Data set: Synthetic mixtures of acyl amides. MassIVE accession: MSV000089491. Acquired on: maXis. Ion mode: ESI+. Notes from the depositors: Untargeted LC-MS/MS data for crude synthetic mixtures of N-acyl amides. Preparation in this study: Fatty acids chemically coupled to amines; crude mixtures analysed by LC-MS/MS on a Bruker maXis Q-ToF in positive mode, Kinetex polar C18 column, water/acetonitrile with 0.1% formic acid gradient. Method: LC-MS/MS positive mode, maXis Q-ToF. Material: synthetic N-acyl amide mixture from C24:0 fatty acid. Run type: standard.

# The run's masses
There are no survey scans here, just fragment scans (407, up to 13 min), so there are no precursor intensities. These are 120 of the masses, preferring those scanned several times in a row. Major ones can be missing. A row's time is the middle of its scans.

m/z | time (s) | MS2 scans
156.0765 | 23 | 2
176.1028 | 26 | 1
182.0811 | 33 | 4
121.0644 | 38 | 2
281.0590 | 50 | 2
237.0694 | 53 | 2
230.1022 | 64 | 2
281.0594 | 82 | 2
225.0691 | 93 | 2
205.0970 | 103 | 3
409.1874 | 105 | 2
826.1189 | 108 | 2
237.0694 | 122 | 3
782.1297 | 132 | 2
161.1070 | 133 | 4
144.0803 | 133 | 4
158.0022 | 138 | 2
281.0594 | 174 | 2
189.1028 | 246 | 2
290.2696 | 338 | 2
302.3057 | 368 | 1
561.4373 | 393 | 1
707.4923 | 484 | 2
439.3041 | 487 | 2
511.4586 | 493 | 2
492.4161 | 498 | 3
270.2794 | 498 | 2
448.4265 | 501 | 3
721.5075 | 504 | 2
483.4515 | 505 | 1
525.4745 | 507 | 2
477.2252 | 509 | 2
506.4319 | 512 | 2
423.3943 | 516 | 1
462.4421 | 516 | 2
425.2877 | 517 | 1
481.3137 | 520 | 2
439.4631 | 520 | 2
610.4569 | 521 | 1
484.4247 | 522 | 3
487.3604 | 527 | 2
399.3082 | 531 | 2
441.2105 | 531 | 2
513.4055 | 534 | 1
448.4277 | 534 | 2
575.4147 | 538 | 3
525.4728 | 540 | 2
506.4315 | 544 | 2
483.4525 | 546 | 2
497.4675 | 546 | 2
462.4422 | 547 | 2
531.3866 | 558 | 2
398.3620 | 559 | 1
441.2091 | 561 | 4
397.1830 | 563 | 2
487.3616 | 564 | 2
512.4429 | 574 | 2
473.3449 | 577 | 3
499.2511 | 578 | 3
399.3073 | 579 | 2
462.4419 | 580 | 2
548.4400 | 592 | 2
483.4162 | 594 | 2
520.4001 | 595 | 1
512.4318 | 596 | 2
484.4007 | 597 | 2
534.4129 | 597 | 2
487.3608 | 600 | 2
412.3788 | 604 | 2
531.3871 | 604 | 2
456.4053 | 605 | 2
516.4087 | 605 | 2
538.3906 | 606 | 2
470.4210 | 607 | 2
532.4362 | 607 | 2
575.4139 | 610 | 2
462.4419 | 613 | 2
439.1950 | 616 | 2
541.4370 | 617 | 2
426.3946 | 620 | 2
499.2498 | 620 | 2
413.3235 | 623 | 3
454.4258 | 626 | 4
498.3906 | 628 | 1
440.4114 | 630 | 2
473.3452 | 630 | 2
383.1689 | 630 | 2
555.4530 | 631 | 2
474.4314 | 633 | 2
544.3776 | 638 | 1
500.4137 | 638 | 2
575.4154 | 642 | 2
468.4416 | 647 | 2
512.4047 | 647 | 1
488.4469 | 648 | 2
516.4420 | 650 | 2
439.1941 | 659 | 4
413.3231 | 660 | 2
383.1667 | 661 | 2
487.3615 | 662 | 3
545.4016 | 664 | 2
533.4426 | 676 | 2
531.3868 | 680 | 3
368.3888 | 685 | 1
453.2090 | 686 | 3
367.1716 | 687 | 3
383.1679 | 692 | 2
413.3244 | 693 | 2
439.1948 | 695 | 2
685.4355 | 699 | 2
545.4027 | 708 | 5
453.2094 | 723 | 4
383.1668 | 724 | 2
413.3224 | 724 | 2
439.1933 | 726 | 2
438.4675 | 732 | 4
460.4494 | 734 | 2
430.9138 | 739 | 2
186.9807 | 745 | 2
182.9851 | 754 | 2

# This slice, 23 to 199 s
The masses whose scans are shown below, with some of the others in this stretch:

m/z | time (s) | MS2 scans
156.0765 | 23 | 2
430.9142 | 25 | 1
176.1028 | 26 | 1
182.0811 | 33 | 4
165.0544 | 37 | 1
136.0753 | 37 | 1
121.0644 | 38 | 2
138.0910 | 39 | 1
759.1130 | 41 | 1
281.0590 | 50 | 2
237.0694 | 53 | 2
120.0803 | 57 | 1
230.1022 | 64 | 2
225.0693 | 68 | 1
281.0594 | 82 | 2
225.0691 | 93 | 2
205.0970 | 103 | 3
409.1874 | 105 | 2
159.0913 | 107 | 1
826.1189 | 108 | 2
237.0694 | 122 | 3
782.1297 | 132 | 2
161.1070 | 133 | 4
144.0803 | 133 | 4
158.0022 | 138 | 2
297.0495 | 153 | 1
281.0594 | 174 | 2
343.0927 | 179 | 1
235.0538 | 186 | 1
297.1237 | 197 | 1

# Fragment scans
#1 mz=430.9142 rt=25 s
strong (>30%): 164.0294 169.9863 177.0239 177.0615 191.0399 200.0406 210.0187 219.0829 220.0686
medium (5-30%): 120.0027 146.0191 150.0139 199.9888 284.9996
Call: Likely salt cluster ion. A better scan would help confirm this.

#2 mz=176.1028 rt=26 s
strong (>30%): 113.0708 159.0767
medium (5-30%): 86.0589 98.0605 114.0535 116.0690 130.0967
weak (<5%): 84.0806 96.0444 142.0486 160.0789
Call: [M+H]+ of Citrulline (C6H13N3O3); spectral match. OC(=O)C(N)CCCNC(=N)O.
Fragment ions:
86.0589 C4H8NO+
96.0444 C5H6NO+
113.0708 C5H9N2O+
159.0767 C6H11N2O3+

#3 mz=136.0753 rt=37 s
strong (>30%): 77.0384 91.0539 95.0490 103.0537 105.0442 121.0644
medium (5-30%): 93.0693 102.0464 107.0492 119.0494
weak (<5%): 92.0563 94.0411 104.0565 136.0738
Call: Composition C8H10NO+; not identified further. May be an in-source fragment.
Fragment ions:
77.0384 C6H5+
91.0539 C7H7+
93.0693 C7H9+
95.0490 C6H7O+
107.0492 C7H7O+
119.0494 C8H7O+
136.0738 precursor

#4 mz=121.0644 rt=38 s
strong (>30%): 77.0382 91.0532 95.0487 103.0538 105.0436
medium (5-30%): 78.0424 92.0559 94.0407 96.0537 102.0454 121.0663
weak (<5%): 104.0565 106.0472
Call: Composition C8H9O+; not identified further.
Fragment ions:
77.0382 C6H5+
91.0532 C7H7+
94.0407 C6H6O+•
95.0487 C6H7O+
103.0538 C8H7+

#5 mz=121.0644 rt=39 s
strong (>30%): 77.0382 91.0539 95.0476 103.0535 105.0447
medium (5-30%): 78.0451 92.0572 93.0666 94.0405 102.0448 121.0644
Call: Composition C8H9O+; not identified further.
Fragment ions:
77.0382 C6H5+
91.0539 C7H7+
94.0405 C6H6O+•
103.0535 C8H7+
121.0644 precursor

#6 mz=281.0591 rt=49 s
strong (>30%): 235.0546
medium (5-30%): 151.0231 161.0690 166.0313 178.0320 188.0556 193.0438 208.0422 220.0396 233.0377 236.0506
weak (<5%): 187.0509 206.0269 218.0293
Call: Composition C12H13N2O4S+; not identified further. A better scan would help confirm this.

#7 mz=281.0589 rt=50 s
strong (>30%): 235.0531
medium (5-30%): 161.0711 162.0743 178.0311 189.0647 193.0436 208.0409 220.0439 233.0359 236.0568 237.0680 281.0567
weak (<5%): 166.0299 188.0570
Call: Ion C12H13N2O4S+, likely [M+H]+ of C12H12N2O4S; structure open.
Fragment ions:
161.0711 C9H9N2O+
178.0311 C9H8NOS+
189.0647 C10H9N2O2+
235.0531 C11H11N2O2S+
237.0680 C11H13N2O2S+
281.0567 precursor

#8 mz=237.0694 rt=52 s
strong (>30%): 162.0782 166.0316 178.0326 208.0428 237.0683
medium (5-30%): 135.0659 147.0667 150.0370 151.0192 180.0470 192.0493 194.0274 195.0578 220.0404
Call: Ion C11H13N2O2S+, likely [M+H]+ of C11H12N2O2S; structure open.
Fragment ions:
147.0667 C9H9NO+•
150.0370 C8H8NS+
162.0782 C9H10N2O+•
166.0316 C8H8NOS+
180.0470 C9H10NOS+
194.0274 C9H8NO2S+
195.0578 C9H11N2OS+
208.0428 C10H10NO2S+
237.0683 precursor

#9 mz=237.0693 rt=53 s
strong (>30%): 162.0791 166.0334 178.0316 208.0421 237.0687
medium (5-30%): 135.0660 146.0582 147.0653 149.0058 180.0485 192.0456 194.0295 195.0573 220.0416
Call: Ion formula probably C11H13N2O2S+. The call may need more than this one scan.
Fragment ions:
149.0058 C8H5OS+
162.0791 C9H10N2O+•
178.0316 C9H8NOS+
195.0573 C9H11N2OS+
208.0421 C10H10NO2S+
220.0416 C11H10NO2S+
237.0687 precursor

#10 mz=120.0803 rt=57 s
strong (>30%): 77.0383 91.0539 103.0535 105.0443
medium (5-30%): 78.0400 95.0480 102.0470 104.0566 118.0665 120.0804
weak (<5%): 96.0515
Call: Composition C8H10N+; not identified further.
Fragment ions:
77.0383 C6H5+
91.0539 C7H7+
103.0535 C8H7+
120.0804 precursor

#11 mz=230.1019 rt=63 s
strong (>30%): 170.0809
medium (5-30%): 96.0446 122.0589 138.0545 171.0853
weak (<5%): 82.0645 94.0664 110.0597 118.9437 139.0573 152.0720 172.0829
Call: Composition C10H16NO5+; not identified further.
Fragment ions:
96.0446 C5H6NO+
122.0589 C7H8NO+
138.0545 C7H8NO2+
170.0809 C8H12NO3+

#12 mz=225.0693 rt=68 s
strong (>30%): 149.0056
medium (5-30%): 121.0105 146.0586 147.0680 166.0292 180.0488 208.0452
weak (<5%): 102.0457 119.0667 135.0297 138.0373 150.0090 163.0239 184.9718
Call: Ion formula probably C10H13N2O2S+. Another ion of the same compound would help confirm this.
Fragment ions:
121.0105 C7H5S+
146.0586 C9H8NO+
149.0056 C8H5OS+

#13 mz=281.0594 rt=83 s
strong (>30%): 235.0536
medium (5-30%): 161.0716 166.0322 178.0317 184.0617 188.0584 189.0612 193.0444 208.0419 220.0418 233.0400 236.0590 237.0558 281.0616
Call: Mass differences fit CH2O2 to 235.0536. Formula candidates: C12H13N2O4S+ 0.78. Top candidate: [M+H]+ of C12H12N2O4S. Assuming C12H13N2O4S+: fragments: 235.0536 C11H11N2O2S+, 220.0418 C11H10NO2S+, 208.0419 C10H10NO2S+, 178.0317 C9H8NOS+, 166.0322 C8H8NOS+.

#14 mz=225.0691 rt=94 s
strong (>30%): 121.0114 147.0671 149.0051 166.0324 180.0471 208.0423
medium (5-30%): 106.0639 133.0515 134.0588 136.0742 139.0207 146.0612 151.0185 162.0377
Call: Ion formula probably C10H13N2O2S+. Another ion of the same compound would help confirm this.
Fragment ions:
106.0639 C7H8N+
133.0515 C8H7NO+•
134.0588 C8H8NO+
139.0207 C7H7OS+
147.0671 C9H9NO+•
149.0051 C8H5OS+
166.0324 C8H8NOS+
180.0471 C9H10NOS+
208.0423 C10H10NO2S+

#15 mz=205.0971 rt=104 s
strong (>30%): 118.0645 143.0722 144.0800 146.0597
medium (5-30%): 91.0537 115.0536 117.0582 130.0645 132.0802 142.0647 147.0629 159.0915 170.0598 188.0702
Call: Level 2: Tryptophan | C11H12N2O2 | [M+H]+ | NC(Cc1c[nH]c2ccccc12)C(=O)O. Class: Organoheterocyclic compounds > Indoles and derivatives.
Fragment ions:
91.0537 C7H7+
115.0536 C9H7+
118.0645 C8H8N+ from *c1c[nH]c2ccccc12
130.0645 C9H8N+ indolylmethyl (quinolinium)
132.0802 C9H10N+ from *Cc1c[nH]c2ccccc12
142.0647 C10H8N+
143.0722 C10H9N+•
144.0800 C10H10N+
146.0597 C9H8NO+
159.0915 C10H11N2+ tryptophan immonium
170.0598 C11H8NO+
188.0702 C11H10NO2+

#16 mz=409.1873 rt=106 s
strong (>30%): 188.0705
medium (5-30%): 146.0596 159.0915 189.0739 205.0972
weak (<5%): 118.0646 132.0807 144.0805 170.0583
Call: Elutes with scan 15, and the two masses fit one molecule, C11H12N2O2, as [M+H]+ there and [2M+H]+ here. The ion is then C22H25N4O4+.
Fragment ions:
144.0805 C10H10N+
146.0596 C9H8NO+
159.0915 C10H11N2+
188.0705 C11H10NO2+
205.0972 C11H13N2O2+

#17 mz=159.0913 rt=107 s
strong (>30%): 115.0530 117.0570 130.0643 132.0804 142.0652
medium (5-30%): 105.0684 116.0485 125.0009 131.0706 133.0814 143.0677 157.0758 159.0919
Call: Ion C10H11N2+, likely [M+H]+ of C10H10N2; structure open. Class: Indoles and derivatives.
Fragment ions:
115.0530 C9H7+
116.0485 C8H6N+
117.0570 C8H7N+•
130.0643 C9H8N+
132.0804 C9H10N+
142.0652 C10H8N+
159.0919 precursor
Possible structures for C10H10N2 [M+H]+ (probability):
0.39 1,2,3,4-tetrahydropyrrolo[2,3-b]indole, c1ccc2c3c([nH]c2c1)NCC3
0.10 3-(aziridin-2-yl)-1H-indole, c1ccc2c(C3CN3)c[nH]c2c1
0.06 2-(1H-indol-3-yl)ethanimine, N=CCc1c[nH]c2ccccc12
0.45 other

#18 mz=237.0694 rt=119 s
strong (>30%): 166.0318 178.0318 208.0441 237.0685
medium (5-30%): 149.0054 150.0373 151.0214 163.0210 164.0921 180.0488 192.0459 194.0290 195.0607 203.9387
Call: Ion formula probably C11H13N2O2S+. The call may need more than this one scan.
Fragment ions:
149.0054 C8H5OS+
150.0373 C8H8NS+
151.0214 C8H7OS+
163.0210 C9H7OS+
166.0318 C8H8NOS+
178.0318 C9H8NOS+
237.0685 precursor

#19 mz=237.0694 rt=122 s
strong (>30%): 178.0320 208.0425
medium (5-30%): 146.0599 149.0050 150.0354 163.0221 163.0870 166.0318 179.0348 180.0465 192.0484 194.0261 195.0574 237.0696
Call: Ion C11H13N2O2S+, likely [M+H]+ of C11H12N2O2S; structure open.
Fragment ions:
146.0599 C9H8NO+
149.0050 C8H5OS+
163.0870 C9H11N2O+
166.0318 C8H8NOS+
178.0320 C9H8NOS+
180.0465 C9H10NOS+
194.0261 C9H8NO2S+
195.0574 C9H11N2OS+
208.0425 C10H10NO2S+
237.0696 precursor

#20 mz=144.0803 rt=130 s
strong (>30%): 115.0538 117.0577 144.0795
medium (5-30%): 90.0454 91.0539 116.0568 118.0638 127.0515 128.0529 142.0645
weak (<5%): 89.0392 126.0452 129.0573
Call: Composition C10H10N+; not identified further. Class: Indoles and derivatives.
Fragment ions:
89.0392 C7H5+
91.0539 C7H7+
115.0538 C9H7+
117.0577 C8H7N+•
144.0795 precursor

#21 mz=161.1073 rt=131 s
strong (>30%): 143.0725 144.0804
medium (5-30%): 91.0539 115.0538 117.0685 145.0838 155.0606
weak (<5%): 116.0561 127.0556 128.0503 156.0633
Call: Likely Tryptamine, NCCc1c[nH]c2ccccc12 (C10H12N2, [M+H]+). Class: Indoles and derivatives.
Fragment ions:
91.0539 C7H7+
115.0538 C9H7+
117.0685 C9H9+
143.0725 C10H9N+•
144.0804 C10H10N+
Possible structures for C10H12N2 [M+H]+ (probability):
0.83 Tryptamine, NCCc1c[nH]c2ccccc12
0.17 other

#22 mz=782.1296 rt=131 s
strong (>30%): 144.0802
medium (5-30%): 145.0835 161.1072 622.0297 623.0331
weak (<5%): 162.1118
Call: By mass alone: 161.1072 C10H13N2+, 144.0802 C10H10N+.

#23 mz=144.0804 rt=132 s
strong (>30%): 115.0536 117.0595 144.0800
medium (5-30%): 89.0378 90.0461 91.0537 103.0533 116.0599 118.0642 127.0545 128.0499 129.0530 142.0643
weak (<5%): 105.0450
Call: Appears at about the same time as scan 21, and the two masses fit one molecule, C10H12N2, as [M+H]+ there and [M+H-NH3]+ here. The ion is then C10H10N+.
Fragment ions:
89.0378 C7H5+
91.0537 C7H7+
103.0533 C8H7+
115.0536 C9H7+
127.0545 C10H7+
128.0499 C9H6N+
144.0800 precursor

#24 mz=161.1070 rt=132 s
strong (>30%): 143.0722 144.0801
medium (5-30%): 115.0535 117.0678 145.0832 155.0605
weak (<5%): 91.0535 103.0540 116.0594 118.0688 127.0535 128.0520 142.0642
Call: Likely Tryptamine, NCCc1c[nH]c2ccccc12 (C10H12N2, [M+H]+). Class: Indoles and derivatives.
Fragment ions:
91.0535 C7H7+
115.0535 C9H7+
143.0722 C10H9N+•
144.0801 C10H10N+
Possible structures for C10H12N2 [M+H]+ (probability):
0.83 Tryptamine, NCCc1c[nH]c2ccccc12
0.17 other

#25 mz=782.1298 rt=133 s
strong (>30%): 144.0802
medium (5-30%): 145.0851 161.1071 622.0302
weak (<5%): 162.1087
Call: By mass alone: 161.1071 C10H13N2+, 144.0802 C10H10N+.

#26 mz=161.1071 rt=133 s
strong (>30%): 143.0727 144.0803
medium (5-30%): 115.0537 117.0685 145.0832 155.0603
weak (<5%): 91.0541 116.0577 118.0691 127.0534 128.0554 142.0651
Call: Likely Tryptamine, NCCc1c[nH]c2ccccc12 (C10H12N2, [M+H]+). Class: Indoles and derivatives.
Fragment ions:
91.0541 C7H7+
115.0537 C9H7+
117.0685 C9H9+
143.0727 C10H9N+•
144.0803 C10H10N+
Possible structures for C10H12N2 [M+H]+ (probability):
0.83 Tryptamine, NCCc1c[nH]c2ccccc12
0.17 other

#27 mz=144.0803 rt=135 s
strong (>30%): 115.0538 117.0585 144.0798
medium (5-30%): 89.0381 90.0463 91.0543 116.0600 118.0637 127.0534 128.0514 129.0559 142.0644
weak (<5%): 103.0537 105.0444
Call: Elutes with scan 21, and the two masses fit one molecule, C10H12N2, as [M+H]+ there and [M+H-NH3]+ here. The ion is then C10H10N+.
Fragment ions:
89.0381 C7H5+
91.0543 C7H7+
103.0537 C8H7+
115.0538 C9H7+
127.0534 C10H7+
144.0798 precursor

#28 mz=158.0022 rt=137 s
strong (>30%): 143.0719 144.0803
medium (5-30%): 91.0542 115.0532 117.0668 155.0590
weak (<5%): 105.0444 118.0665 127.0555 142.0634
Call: Not annotated.

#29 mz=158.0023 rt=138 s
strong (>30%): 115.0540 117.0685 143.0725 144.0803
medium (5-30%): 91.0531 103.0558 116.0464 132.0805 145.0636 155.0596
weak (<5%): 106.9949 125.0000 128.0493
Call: Unassigned.

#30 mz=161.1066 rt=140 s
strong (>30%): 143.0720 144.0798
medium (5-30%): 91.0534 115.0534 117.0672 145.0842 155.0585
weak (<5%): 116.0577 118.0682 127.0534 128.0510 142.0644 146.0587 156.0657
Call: Likely Tryptamine, NCCc1c[nH]c2ccccc12 (C10H12N2, [M+H]+). Class: Indoles and derivatives.
Fragment ions:
91.0534 C7H7+
115.0534 C9H7+
143.0720 C10H9N+•
144.0798 C10H10N+
Possible structures for C10H12N2 [M+H]+ (probability):
0.83 Tryptamine, NCCc1c[nH]c2ccccc12
0.17 other

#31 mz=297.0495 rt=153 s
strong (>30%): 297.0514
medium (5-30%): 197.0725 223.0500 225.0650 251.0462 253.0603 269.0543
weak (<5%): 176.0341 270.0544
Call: Mass differences fit CO to 269.0543. Formula candidates: C15H9N2O5+ 0.29.

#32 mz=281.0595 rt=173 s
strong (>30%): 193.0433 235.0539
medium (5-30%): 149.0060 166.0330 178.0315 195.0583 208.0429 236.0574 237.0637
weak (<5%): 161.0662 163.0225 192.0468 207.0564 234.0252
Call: Ion C12H13N2O4S+, likely [M+H]+ of C12H12N2O4S; structure open.
Fragment ions:
149.0060 C8H5OS+
178.0315 C9H8NOS+
193.0433 C9H9N2OS+
195.0583 C9H11N2OS+
208.0429 C10H10NO2S+
235.0539 C11H11N2O2S+

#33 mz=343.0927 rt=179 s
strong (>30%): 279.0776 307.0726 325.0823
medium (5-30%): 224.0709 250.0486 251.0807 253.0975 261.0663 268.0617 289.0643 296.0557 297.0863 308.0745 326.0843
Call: Ion C17H15N2O6+, likely [M+H]+ of C17H14N2O6; structure open.
Fragment ions:
224.0709 C14H10NO2+
250.0486 C15H8NO3+
251.0807 C15H11N2O2+
253.0975 C15H13N2O2+
261.0663 C16H9N2O2+
296.0557 C16H10NO5+
297.0863 C16H13N2O4+
325.0823 C17H13N2O5+

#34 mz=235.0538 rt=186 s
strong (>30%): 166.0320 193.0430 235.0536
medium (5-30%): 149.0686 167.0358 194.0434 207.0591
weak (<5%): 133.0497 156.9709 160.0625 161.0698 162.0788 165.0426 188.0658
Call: Composition C11H11N2O2S+; not identified further.
Fragment ions:
161.0698 C9H9N2O+
166.0320 C8H8NOS+
193.0430 C9H9N2OS+
235.0536 precursor

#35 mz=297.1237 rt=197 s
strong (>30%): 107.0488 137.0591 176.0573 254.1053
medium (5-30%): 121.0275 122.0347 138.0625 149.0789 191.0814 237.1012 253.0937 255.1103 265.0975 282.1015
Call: Ion formula probably C17H17N2O3+.
Fragment ions:
107.0488 C7H7O+
121.0275 C7H5O2+
137.0591 C8H9O2+
176.0573 C9H8N2O2+•
191.0814 C10H11N2O2+
254.1053 C15H14N2O2+•
265.0975 C16H13N2O2+

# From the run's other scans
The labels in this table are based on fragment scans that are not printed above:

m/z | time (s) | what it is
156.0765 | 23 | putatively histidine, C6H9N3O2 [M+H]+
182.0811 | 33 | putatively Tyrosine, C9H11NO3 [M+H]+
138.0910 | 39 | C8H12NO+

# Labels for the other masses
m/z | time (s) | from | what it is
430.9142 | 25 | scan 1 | probably a salt cluster ion
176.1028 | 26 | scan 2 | putatively Citrulline, C6H13N3O3 [M+H]+
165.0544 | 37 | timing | probably [M+H-NH3]+ of the molecule that gives 182.0811 (putatively Tyrosine)
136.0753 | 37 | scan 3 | C8H10NO+
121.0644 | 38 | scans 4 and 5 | C8H9O+
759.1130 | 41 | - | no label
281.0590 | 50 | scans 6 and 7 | probably C12H12N2O4S [M+H]+
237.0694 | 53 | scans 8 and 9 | probably C11H12N2O2S [M+H]+
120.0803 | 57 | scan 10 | C8H10N+
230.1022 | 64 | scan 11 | C10H16NO5+
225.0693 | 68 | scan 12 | tentatively C10H13N2O2S+
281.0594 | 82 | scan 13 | no label
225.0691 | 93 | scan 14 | tentatively C10H13N2O2S+
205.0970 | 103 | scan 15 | putatively Tryptophan, C11H12N2O2 [M+H]+
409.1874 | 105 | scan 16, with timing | probably [2M+H]+ of the molecule that gives 205.0970 (putatively Tryptophan)
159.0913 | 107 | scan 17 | probably C10H10N2 [M+H]+
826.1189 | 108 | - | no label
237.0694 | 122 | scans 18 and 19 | probably C11H12N2O2S [M+H]+
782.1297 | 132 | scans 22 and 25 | no label
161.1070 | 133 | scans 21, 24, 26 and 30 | likely Tryptamine, C10H12N2 [M+H]+
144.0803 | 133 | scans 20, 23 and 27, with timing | probably [M+H-NH3]+ of the molecule that gives 161.1070 (likely Tryptamine)
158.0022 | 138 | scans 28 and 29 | no label
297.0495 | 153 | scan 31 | no label
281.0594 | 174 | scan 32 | probably C12H12N2O4S [M+H]+
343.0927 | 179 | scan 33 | probably C17H14N2O6 [M+H]+
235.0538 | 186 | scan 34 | C11H11N2O2S+
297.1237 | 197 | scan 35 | tentatively C17H17N2O3+

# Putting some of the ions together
- At 33 s, 2 masses probably come from one molecule, putatively Tyrosine (C9H11NO3): 182.0811 [M+H]+ and 165.0544 [M+H-NH3]+.
- At 103 s, 2 masses probably come from one molecule, putatively Tryptophan (C11H12N2O2): 205.0970 [M+H]+ and 409.1874 [2M+H]+.
- At 133 s, 2 masses probably come from one molecule, likely Tryptamine (C10H12N2): 161.1070 [M+H]+ and 144.0803 [M+H-NH3]+.